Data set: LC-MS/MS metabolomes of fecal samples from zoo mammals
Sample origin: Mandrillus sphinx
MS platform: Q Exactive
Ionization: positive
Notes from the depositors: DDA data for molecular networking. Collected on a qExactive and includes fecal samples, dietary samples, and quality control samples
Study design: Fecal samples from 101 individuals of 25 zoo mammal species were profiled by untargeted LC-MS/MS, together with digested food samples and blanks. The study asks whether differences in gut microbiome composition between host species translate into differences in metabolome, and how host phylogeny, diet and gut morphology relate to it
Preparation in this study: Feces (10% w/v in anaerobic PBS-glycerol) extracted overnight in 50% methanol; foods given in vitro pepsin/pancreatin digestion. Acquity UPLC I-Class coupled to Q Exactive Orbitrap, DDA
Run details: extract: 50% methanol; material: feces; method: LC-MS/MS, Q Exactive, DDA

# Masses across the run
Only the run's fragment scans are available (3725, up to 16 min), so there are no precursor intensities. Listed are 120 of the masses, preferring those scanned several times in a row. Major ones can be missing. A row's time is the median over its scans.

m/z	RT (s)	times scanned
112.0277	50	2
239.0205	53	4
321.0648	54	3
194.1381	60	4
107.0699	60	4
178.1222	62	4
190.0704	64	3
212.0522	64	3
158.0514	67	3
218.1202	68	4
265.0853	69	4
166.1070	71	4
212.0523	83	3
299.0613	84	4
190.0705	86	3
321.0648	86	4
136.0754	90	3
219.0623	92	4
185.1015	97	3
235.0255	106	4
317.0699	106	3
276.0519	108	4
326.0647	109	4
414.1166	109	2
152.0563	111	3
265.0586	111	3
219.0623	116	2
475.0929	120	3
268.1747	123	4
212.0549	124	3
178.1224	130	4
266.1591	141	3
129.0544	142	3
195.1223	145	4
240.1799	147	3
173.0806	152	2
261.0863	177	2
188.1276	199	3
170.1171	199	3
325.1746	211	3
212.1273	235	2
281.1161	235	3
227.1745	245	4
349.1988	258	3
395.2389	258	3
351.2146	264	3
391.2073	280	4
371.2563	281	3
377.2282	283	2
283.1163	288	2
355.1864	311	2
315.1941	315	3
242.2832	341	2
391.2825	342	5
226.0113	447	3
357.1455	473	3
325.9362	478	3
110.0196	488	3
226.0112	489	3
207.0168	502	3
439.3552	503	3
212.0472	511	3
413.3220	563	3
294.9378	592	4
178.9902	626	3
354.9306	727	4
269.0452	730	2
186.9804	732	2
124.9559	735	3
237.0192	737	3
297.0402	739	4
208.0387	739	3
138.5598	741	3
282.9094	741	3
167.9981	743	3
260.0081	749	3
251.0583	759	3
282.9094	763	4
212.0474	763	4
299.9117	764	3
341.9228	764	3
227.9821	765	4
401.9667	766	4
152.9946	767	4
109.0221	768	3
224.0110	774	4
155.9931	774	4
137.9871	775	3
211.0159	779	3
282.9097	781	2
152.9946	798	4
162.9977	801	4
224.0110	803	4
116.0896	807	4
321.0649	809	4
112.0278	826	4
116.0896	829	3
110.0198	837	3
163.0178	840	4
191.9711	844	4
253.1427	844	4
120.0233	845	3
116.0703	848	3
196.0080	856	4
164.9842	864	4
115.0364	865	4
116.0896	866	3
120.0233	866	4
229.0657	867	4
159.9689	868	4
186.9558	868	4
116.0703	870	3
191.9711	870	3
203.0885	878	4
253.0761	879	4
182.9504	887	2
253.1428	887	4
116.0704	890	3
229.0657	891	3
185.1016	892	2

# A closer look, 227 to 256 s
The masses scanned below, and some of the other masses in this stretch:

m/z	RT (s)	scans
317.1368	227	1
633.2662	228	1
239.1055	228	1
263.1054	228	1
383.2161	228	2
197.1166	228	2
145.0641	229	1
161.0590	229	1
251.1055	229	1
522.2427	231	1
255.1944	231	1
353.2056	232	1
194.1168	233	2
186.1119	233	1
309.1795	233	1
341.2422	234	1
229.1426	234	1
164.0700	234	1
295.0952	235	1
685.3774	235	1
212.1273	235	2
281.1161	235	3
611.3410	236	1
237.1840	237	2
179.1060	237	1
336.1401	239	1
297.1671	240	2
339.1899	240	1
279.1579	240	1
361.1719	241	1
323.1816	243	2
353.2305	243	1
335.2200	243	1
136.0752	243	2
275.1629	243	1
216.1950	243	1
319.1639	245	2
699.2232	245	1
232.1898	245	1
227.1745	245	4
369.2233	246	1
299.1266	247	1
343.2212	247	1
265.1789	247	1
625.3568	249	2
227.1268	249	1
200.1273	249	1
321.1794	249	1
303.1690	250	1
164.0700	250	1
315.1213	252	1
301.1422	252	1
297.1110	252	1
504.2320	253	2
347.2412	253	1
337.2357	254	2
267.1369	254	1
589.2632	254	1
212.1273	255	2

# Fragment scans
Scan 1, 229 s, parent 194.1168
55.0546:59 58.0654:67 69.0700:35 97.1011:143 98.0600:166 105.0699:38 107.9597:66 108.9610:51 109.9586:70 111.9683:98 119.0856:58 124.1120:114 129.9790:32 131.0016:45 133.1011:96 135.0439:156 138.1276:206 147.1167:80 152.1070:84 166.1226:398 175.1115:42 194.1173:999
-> Composition C11H16NO2+; not identified further. Estimated probability 0.98.
Assigned peaks:
55.0546 C4H7+
58.0654 C3H8N+
69.0700 C5H9+
97.1011 C7H13+ loss of C4H3NO2
98.0600 C5H8NO+ loss of C6H8O
105.0699 C8H9+ loss of C3H7NO2
119.0856 C9H11+ loss of C2H5NO2
124.1120 C8H14N+ loss of C3H2O2
133.1011 C10H13+ loss of CH3NO2
135.0439 C8H7O2+ loss of C3H9N
138.1276 C9H16N+ loss of C2O2
152.1070 C9H14NO+ loss of C2H2O
166.1226 C10H16NO+ loss of CO
194.1173 C11H16NO2+ precursor

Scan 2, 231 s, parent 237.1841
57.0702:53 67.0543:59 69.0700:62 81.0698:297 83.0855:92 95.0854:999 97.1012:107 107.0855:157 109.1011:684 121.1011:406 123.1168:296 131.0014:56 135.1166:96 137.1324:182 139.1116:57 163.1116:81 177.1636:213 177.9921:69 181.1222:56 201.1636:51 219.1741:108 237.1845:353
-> Composition C15H25O2+; not identified further. Estimated probability 1.00.
Assigned peaks:
57.0702 C4H9+
67.0543 C5H7+
69.0700 C5H9+
81.0698 C6H9+
83.0855 C6H11+
95.0854 C7H11+
97.1012 C7H13+
107.0855 C8H11+
109.1011 C8H13+
121.1011 C9H13+
123.1168 C9H15+
135.1166 C10H15+
137.1324 C10H17+
139.1116 C9H15O+ loss of C6H10O
163.1116 C11H15O+ loss of C4H10O
177.1636 C13H21+ loss of C2H4O2
181.1222 C11H17O2+ loss of C4H8
201.1636 C15H21+ loss of 2 H2O
219.1741 C15H23O+ loss of H2O
237.1845 C15H25O2+ precursor

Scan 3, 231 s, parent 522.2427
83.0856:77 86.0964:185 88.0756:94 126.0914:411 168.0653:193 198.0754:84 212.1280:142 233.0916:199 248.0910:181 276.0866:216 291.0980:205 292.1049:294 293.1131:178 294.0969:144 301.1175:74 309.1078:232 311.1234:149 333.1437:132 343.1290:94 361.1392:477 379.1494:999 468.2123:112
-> Mass differences fit 3 H2O to 468.2123. Fragments with one fitting formula: 168.0653 C8H10NO3+, 126.0914 C7H12NO+, 88.0756 C4H10NO+, 86.0964 C5H12N+, 83.0856 C6H11+. Possible markers: 86.0964 (leucine or isoleucine immonium). Ranked ion formulas (unconfirmed): C25H36N3O9+ 0.37. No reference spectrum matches.

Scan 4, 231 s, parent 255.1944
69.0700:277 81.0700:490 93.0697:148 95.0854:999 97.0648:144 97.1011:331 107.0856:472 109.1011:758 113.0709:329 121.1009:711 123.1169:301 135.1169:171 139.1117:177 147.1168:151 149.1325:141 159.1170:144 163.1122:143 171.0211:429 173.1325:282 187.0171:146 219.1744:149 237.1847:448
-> Composition C15H27O3+; not identified further. Estimated probability 0.96.
Assigned peaks:
69.0700 C5H9+
81.0700 C6H9+
93.0697 C7H9+
95.0854 C7H11+
97.0648 C6H9O+
97.1011 C7H13+
107.0856 C8H11+
109.1011 C8H13+
121.1009 C9H13+
123.1169 C9H15+
135.1169 C10H15+
139.1117 C9H15O+
149.1325 C11H17+
159.1170 C12H15+
173.1325 C13H17+
219.1744 C15H23O+ loss of 2 H2O
237.1847 C15H25O2+ loss of H2O

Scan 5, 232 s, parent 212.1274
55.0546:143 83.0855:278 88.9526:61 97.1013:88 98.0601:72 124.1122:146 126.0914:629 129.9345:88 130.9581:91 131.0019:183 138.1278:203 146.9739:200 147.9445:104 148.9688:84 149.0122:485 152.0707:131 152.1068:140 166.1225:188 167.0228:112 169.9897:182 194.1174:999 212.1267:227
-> Composition C11H18NO3+; not identified further. Estimated probability 0.99.
Assigned peaks:
55.0546 C4H7+
83.0855 C6H11+
97.1013 C7H13+
98.0601 C5H8NO+
124.1122 C8H14N+ loss of C3H4O3
126.0914 C7H12NO+ loss of C4H6O2
138.1278 C9H16N+ loss of C2H2O3
152.0707 C8H10NO2+ loss of C3H8O
152.1068 C9H14NO+ loss of C2H4O2
166.1225 C10H16NO+ loss of CH2O2
194.1174 C11H16NO2+ loss of H2O
212.1267 C11H18NO3+ precursor

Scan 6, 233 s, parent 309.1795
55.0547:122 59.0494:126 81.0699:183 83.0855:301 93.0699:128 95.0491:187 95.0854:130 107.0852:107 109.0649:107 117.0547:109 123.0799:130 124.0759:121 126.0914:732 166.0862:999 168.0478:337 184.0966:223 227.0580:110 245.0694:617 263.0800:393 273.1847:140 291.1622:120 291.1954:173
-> Tentative composition C16H25N2O4+. The call may need more than this one scan. Estimated probability 0.58.
Assigned peaks:
55.0547 C4H7+
59.0494 C3H7O+
81.0699 C6H9+
83.0855 C6H11+
93.0699 C7H9+
95.0491 C6H7O+
95.0854 C7H11+
107.0852 C8H11+
109.0649 C7H9O+
117.0547 C5H9O3+
123.0799 C8H11O+
124.0759 C7H10NO+
126.0914 C7H12NO+
166.0862 C9H12NO2+
184.0966 C9H14NO3+

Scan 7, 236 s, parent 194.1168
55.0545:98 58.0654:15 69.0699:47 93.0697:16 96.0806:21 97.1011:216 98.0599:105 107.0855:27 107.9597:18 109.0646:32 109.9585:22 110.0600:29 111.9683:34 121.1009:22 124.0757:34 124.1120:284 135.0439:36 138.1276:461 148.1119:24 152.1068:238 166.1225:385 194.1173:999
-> Composition C11H16NO2+; not identified further. Estimated probability 0.92.
Assigned peaks:
55.0545 C4H7+
69.0699 C5H9+
96.0806 C6H10N+ loss of C5H6O2
97.1011 C7H13+ loss of C4H3NO2
98.0599 C5H8NO+ loss of C6H8O
107.0855 C8H11+ loss of C3H5NO2
109.0646 C7H9O+ loss of C4H7NO
110.0600 C6H8NO+ loss of C5H8O
121.1009 C9H13+ loss of C2H3NO2
124.0757 C7H10NO+ loss of C4H6O
124.1120 C8H14N+ loss of C3H2O2
135.0439 C8H7O2+ loss of C3H9N
138.1276 C9H16N+ loss of C2O2
148.1119 C10H14N+ loss of CH2O2
152.1068 C9H14NO+ loss of C2H2O
166.1225 C10H16NO+ loss of CO
194.1173 C11H16NO2+ precursor

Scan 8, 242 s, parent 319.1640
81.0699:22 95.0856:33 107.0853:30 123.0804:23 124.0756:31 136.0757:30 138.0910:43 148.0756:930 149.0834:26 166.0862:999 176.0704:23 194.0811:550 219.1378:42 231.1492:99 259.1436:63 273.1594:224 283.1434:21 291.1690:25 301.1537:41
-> Likely formula C17H22N2O4 ([M+H]+, ion C17H23N2O4+). Estimated probability 0.94.
Assigned peaks:
138.0910 C8H12NO+
148.0756 C9H10NO+
166.0862 C9H12NO2+
194.0811 C10H12NO3+
219.1378 C14H19O2+
231.1492 C14H19N2O+ loss of C3H4O3
259.1436 C15H19N2O2+ loss of C2H4O2
273.1594 C16H21N2O2+ loss of CH2O2
301.1537 C17H21N2O3+ loss of H2O

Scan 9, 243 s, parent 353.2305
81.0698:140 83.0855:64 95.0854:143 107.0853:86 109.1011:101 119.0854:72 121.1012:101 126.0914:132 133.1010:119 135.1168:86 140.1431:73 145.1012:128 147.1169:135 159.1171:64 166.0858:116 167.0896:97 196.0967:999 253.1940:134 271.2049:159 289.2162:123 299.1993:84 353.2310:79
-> Likely formula C20H32O5 ([M+H]+, ion C20H33O5+).

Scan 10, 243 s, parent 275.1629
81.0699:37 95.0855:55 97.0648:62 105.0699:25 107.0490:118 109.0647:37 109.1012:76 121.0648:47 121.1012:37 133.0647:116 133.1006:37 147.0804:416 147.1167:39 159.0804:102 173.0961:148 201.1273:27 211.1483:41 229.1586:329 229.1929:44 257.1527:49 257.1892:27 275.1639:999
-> [M+H]+ of C17H22O3; best candidate, uncertain: Podocarpic acid, CC1(C(=O)O)CCCC2(C)c3cc(O)ccc3CCC12. Estimated probability 0.61.
Candidates for C17H22O3 [M+H]+, with the chance of each:
0.61 Podocarpic acid, CC1(C(=O)O)CCCC2(C)c3cc(O)ccc3CCC12
0.09 13-Hydroxy-8,11,13-podocarpatrien-18-oic acid, CC1(C(=O)O)CCCC2(C)c3ccc(O)cc3CCC12
0.07 CC12CCC(=O)C=C1CCC1C2=CCCC1(C)C(=O)O
0.23 none of these
Assigned peaks:
81.0699 C6H9+
95.0855 C7H11+
97.0648 C6H9O+
105.0699 C8H9+
107.0490 C7H7O+
109.0647 C7H9O+
109.1012 C8H13+
121.0648 C8H9O+
121.1012 C9H13+
133.0647 C9H9O+
133.1006 C10H13+
147.0804 C10H11O+
147.1167 C11H15+
159.0804 C11H11O+
173.0961 C12H13O+
201.1273 C14H17O+ loss of C3H6O2
211.1483 C16H19+ loss of CH2O2 + H2O
229.1586 C16H21O+ loss of CH2O2
257.1527 C17H21O2+ loss of H2O
275.1639 C17H23O3+ precursor

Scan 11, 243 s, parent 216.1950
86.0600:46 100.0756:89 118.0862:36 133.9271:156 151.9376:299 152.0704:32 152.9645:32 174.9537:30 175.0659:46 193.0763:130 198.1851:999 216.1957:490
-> Likely formula C12H25NO2 ([M+H]+, ion C12H26NO2+). Estimated probability 0.92.
Assigned peaks:
86.0600 C4H8NO+
100.0756 C5H10NO+
198.1851 C12H24NO+ loss of H2O
216.1957 C12H26NO2+ precursor

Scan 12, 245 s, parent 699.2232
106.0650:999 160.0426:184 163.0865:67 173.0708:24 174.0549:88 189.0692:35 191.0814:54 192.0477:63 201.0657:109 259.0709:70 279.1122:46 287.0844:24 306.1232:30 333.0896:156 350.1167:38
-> Composition C32H39N6O8S2+; not identified further. Estimated probability 0.99.
Assigned peaks:
106.0650 C7H8N+
160.0426 C6H10NO2S+
163.0865 C9H11N2O+
174.0549 C10H8NO2+
191.0814 C10H11N2O2+
192.0477 C10H10NOS+

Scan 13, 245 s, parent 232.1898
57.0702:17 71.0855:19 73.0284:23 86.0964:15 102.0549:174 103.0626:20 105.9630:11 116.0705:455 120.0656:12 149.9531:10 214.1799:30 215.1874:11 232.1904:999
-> Likely formula C12H25NO3 ([M+H]+, ion C12H26NO3+). Estimated probability 0.88.
Assigned peaks:
71.0855 C5H11+
73.0284 C3H5O2+
102.0549 C4H8NO2+
116.0705 C5H10NO2+
214.1799 C12H24NO2+ loss of H2O
232.1904 C12H26NO3+ precursor

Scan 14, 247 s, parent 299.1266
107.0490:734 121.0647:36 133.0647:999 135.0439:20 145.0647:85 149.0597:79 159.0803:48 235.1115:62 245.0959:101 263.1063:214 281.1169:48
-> Neutral formula C18H18O4 ([M+H]+); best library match Enterolactone, SMILES O=C1OCC(Cc2cccc(O)c2)C1Cc1cccc(O)c1.
Assigned peaks:
107.0490 C7H7O+ from *Cc1cccc(O)c1
121.0647 C8H9O+
133.0647 C9H9O+
135.0439 C8H7O2+
145.0647 C10H9O+
149.0597 C9H9O2+
159.0803 C11H11O+
235.1115 C17H15O+ loss of CH2O2 + H2O
245.0959 C18H13O+ loss of 3 H2O
263.1063 C18H15O2+ loss of 2 H2O
281.1169 C18H17O3+ loss of H2O

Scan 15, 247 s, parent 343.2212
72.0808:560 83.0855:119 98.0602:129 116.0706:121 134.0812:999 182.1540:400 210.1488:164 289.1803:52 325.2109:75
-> Tentative composition C17H31N2O5+. Estimated probability 0.80.
Assigned peaks:
72.0808 C4H10N+
83.0855 C6H11+
98.0602 C5H8NO+
116.0706 C5H10NO2+
134.0812 C5H12NO3+
182.1540 C11H20NO+
210.1488 C12H20NO2+
325.2109 C17H29N2O4+ loss of H2O

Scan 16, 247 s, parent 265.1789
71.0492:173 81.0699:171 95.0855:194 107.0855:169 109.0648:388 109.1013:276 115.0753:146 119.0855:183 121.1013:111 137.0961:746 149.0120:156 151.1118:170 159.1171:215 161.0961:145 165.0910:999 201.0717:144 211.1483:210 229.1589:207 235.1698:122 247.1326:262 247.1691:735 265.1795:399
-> Composition C16H25O3+; not identified further. Estimated probability 0.98.
Assigned peaks:
71.0492 C4H7O+
81.0699 C6H9+
95.0855 C7H11+
107.0855 C8H11+
109.0648 C7H9O+
109.1013 C8H13+
115.0753 C6H11O2+
119.0855 C9H11+
121.1013 C9H13+
137.0961 C9H13O+
151.1118 C10H15O+
159.1171 C12H15+
161.0961 C11H13O+
165.0910 C10H13O2+
211.1483 C16H19+ loss of 3 H2O
229.1589 C16H21O+ loss of 2 H2O
235.1698 C15H23O2+ loss of CH2O
247.1691 C16H23O2+ loss of H2O
265.1795 C16H25O3+ precursor

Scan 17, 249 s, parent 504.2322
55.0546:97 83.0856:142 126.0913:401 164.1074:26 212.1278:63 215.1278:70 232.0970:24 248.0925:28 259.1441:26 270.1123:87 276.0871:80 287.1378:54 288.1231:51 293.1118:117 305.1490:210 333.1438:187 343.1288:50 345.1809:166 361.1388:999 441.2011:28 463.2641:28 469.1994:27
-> Fragments with one fitting formula: 126.0913 C7H12NO+, 83.0856 C6H11+, 55.0546 C4H7+. Ranked ion formulas (unconfirmed): C25H34N3O8+ 0.33. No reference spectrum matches.

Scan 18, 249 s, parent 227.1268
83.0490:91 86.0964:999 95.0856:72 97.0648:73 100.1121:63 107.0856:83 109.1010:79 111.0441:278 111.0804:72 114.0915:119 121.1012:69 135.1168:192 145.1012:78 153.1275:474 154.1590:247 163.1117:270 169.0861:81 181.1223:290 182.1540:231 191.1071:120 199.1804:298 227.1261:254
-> Mass differences fit 2 H2O to 191.1071, CH2O2 to 181.1223, CH2O2 + H2O to 163.1117, C2H2O3 to 153.1275. Fragments with one fitting formula: 169.0861 C9H13O3+, 163.1117 C11H15O+, 153.1275 C10H17O+, 135.1168 C10H15+, 121.1012 C9H13+, 111.0804 C7H11O+, 111.0441 C6H7O2+, 109.1010 C8H13+, 107.0856 C8H11+, 97.0648 C6H9O+, 95.0856 C7H11+, 86.0964 C5H12N+, 83.0490 C5H7O+. Possible markers: 86.0964 (leucine or isoleucine immonium). No formula scored well. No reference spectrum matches.

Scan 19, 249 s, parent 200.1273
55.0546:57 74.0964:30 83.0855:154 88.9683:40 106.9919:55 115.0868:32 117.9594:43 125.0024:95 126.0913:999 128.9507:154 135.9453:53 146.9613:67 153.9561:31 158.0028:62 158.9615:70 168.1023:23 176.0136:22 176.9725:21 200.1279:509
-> Likely formula C10H17NO3 ([M+H]+, ion C10H18NO3+). Estimated probability 0.84.
Assigned peaks:
55.0546 C4H7+
83.0855 C6H11+
126.0913 C7H12NO+ loss of C3H6O2
200.1279 C10H18NO3+ precursor

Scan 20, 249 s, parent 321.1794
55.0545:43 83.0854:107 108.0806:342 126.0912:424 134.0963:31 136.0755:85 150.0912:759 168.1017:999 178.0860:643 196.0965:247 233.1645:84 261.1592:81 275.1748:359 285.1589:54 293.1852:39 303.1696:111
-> Likely formula C17H24N2O4 ([M+H]+, ion C17H25N2O4+). Estimated probability 0.92.
Assigned peaks:
55.0545 C4H7+
83.0854 C6H11+
108.0806 C7H10N+
126.0912 C7H12NO+
136.0755 C8H10NO+
150.0912 C9H12NO+
168.1017 C9H14NO2+
178.0860 C10H12NO2+
196.0965 C10H14NO3+
233.1645 C14H21N2O+ loss of C3H4O3
261.1592 C15H21N2O2+ loss of C2H4O2
275.1748 C16H23N2O2+ loss of CH2O2
285.1589 C17H21N2O2+ loss of 2 H2O
303.1696 C17H23N2O3+ loss of H2O

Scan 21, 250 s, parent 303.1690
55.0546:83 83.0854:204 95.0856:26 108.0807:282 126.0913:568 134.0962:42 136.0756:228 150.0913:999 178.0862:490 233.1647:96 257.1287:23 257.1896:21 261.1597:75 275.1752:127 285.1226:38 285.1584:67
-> Appears at about the same time as scan 20, and together they fit one molecule, C17H24N2O4, as [M+H]+ there and [M+H-H2O]+ here. The ion is then C17H23N2O3+.
Assigned peaks:
55.0546 C4H7+
83.0854 C6H11+
108.0807 C7H10N+
126.0913 C7H12NO+
134.0962 C9H12N+
136.0756 C8H10NO+
150.0913 C9H12NO+
178.0862 C10H12NO2+
233.1647 C14H21N2O+ loss of C3H2O2
261.1597 C15H21N2O2+ loss of C2H2O
275.1752 C16H23N2O2+ loss of CO

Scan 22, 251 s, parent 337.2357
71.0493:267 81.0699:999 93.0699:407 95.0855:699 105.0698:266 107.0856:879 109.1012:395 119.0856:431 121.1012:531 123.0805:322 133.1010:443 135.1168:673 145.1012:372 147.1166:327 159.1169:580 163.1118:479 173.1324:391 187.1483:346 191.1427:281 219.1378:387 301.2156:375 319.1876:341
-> Composition C20H33O4+; not identified further. Estimated probability 1.00.
Assigned peaks:
71.0493 C4H7O+
81.0699 C6H9+
93.0699 C7H9+
95.0855 C7H11+
105.0698 C8H9+
107.0856 C8H11+
109.1012 C8H13+
119.0856 C9H11+
121.1012 C9H13+
123.0805 C8H11O+
133.1010 C10H13+
135.1168 C10H15+
145.1012 C11H13+
147.1166 C11H15+
159.1169 C12H15+
163.1118 C11H15O+
173.1324 C13H17+
187.1483 C14H19+
191.1427 C13H19O+
219.1378 C14H19O2+
301.2156 C20H29O2+ loss of 2 H2O

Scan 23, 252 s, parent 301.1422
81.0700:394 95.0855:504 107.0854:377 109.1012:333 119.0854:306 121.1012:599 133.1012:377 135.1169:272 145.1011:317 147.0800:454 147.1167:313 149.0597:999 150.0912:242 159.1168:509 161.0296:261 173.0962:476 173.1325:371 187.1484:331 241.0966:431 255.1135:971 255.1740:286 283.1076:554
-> Tentative composition C18H21O4+. Estimated probability 0.81.
Assigned peaks:
81.0700 C6H9+
95.0855 C7H11+
107.0854 C8H11+
109.1012 C8H13+
119.0854 C9H11+
121.1012 C9H13+
133.1012 C10H13+
135.1169 C10H15+
145.1011 C11H13+
147.0800 C10H11O+
147.1167 C11H15+
149.0597 C9H9O2+
159.1168 C12H15+
173.0962 C12H13O+
173.1325 C13H17+
187.1484 C14H19+

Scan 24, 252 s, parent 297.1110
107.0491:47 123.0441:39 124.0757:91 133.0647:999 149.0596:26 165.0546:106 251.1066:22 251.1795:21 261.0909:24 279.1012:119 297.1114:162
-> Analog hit: Enterolactone | O=C1OCC(Cc2cccc(O)c2)C1Cc1cccc(O)c1 | [M+H-H2O]+ | delta +15.9949 | +O. That gives C18H17O4+. Probably an extra oxygen (hydroxylated or oxidized form); the site is not known. Treat the relationship as a lead only.
Assigned peaks:
107.0491 C7H7O+
123.0441 C7H7O2+
133.0647 C9H9O+
149.0596 C9H9O2+
165.0546 C9H9O3+
251.1066 C17H15O2+ loss of CH2O2
261.0909 C18H13O2+ loss of 2 H2O
279.1012 C18H15O3+ loss of H2O
297.1114 C18H17O4+ precursor

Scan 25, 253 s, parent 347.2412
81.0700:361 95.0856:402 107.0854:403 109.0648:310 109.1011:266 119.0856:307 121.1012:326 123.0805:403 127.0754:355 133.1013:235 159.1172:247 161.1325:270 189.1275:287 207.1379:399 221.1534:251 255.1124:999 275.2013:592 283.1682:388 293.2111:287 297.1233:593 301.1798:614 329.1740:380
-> Tentative composition C18H35O6+. Estimated probability 0.55.
Candidates for C18H34O6 [M+H]+, with the chance of each:
0.37 Phloionic acid, O=C(O)CCCCCCCC(O)C(O)CCCCCCCC(=O)O
0.63 none of these
Assigned peaks:
81.0700 C6H9+
95.0856 C7H11+
107.0854 C8H11+
109.0648 C7H9O+
109.1011 C8H13+
119.0856 C9H11+
121.1012 C9H13+
123.0805 C8H11O+
127.0754 C7H11O2+
133.1013 C10H13+
159.1172 C12H15+
161.1325 C12H17+
189.1275 C13H17O+
275.2013 C18H27O2+
293.2111 C18H29O3+ loss of 3 H2O

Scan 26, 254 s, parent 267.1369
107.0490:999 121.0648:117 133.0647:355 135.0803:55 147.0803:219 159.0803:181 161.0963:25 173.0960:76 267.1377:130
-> Composition C18H19O2+; not identified further. Estimated probability 1.00.
Assigned peaks:
107.0490 C7H7O+
121.0648 C8H9O+
133.0647 C9H9O+
135.0803 C9H11O+
147.0803 C10H11O+
159.0803 C11H11O+
173.0960 C12H13O+ loss of C6H6O
267.1377 C18H19O2+ precursor

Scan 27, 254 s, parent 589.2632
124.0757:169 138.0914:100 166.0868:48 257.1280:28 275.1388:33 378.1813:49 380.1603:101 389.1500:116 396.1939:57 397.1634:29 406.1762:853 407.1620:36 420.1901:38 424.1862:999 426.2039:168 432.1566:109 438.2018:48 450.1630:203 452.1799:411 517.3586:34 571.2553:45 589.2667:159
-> Likely formula C32H36N4O7 ([M+H]+, ion C32H37N4O7+). Estimated probability 0.92.
Assigned peaks:
124.0757 C7H10NO+
138.0914 C8H12NO+
166.0868 C9H12NO2+
378.1813 C22H24N3O3+
380.1603 C21H22N3O4+
389.1500 C23H21N2O4+
406.1762 C23H24N3O4+
424.1862 C23H26N3O5+
438.2018 C24H28N3O5+
452.1799 C24H26N3O6+
571.2553 C32H35N4O6+ loss of H2O
589.2667 C32H37N4O7+ precursor

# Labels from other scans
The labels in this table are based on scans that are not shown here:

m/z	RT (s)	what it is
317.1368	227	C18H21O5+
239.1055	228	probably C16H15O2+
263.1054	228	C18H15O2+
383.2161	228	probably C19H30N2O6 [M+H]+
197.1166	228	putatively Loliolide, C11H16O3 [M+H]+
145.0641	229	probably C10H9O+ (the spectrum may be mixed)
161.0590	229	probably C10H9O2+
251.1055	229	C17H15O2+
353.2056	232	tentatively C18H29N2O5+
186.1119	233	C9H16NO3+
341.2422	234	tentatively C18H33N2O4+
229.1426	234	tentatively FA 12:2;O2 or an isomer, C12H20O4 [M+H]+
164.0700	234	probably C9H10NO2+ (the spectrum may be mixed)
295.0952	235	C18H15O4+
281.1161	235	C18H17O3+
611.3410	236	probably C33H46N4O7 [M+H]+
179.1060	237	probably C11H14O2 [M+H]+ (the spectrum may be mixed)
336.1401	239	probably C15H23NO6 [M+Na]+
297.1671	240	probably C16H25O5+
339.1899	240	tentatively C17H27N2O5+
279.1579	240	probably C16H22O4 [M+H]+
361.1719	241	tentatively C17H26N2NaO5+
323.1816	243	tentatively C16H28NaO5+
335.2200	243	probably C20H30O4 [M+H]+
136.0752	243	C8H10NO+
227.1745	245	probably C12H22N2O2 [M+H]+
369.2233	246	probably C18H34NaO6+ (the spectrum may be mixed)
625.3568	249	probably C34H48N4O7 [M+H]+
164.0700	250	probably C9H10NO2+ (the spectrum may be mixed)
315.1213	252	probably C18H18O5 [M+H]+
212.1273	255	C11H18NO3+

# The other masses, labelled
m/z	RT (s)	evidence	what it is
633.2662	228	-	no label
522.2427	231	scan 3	no label
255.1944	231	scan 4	C15H27O3+
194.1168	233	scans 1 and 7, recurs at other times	C11H16NO2+ (perhaps background, or a peak's tail)
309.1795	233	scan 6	tentatively C16H25N2O4+
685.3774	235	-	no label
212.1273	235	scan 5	C11H18NO3+
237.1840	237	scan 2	C15H25O2+
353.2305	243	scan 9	probably C20H32O5 [M+H]+
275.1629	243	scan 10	tentatively Podocarpic acid, C17H22O3 [M+H]+
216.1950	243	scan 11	probably C12H25NO2 [M+H]+
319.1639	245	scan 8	probably C17H22N2O4 [M+H]+
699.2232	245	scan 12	C32H39N6O8S2+
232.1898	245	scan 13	probably C12H25NO3 [M+H]+
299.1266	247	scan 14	putatively Enterolactone, C18H18O4 [M+H]+
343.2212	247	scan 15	tentatively C17H31N2O5+
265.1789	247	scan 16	C16H25O3+
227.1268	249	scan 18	no label
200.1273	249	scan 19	probably C10H17NO3 [M+H]+
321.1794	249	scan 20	probably C17H24N2O4 [M+H]+
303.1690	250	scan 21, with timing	probably [M+H-H2O]+ of the molecule that gives 321.1794 (C17H24N2O4)
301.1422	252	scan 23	tentatively C18H21O4+
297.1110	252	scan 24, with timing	probably [M+H-H2O]+ of the molecule that gives 315.1213 (C18H18O5)
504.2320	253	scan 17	no label
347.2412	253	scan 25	tentatively C18H35O6+
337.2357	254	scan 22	C20H33O4+
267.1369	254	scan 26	C18H19O2+
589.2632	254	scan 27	probably C32H36N4O7 [M+H]+

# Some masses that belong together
- At 249 s, 2 masses probably come from one molecule, C17H24N2O4: 321.1794 [M+H]+ and 303.1690 [M+H-H2O]+.
- At 252 s, 2 masses probably come from one molecule, C18H18O5: 315.1213 [M+H]+ and 297.1110 [M+H-H2O]+.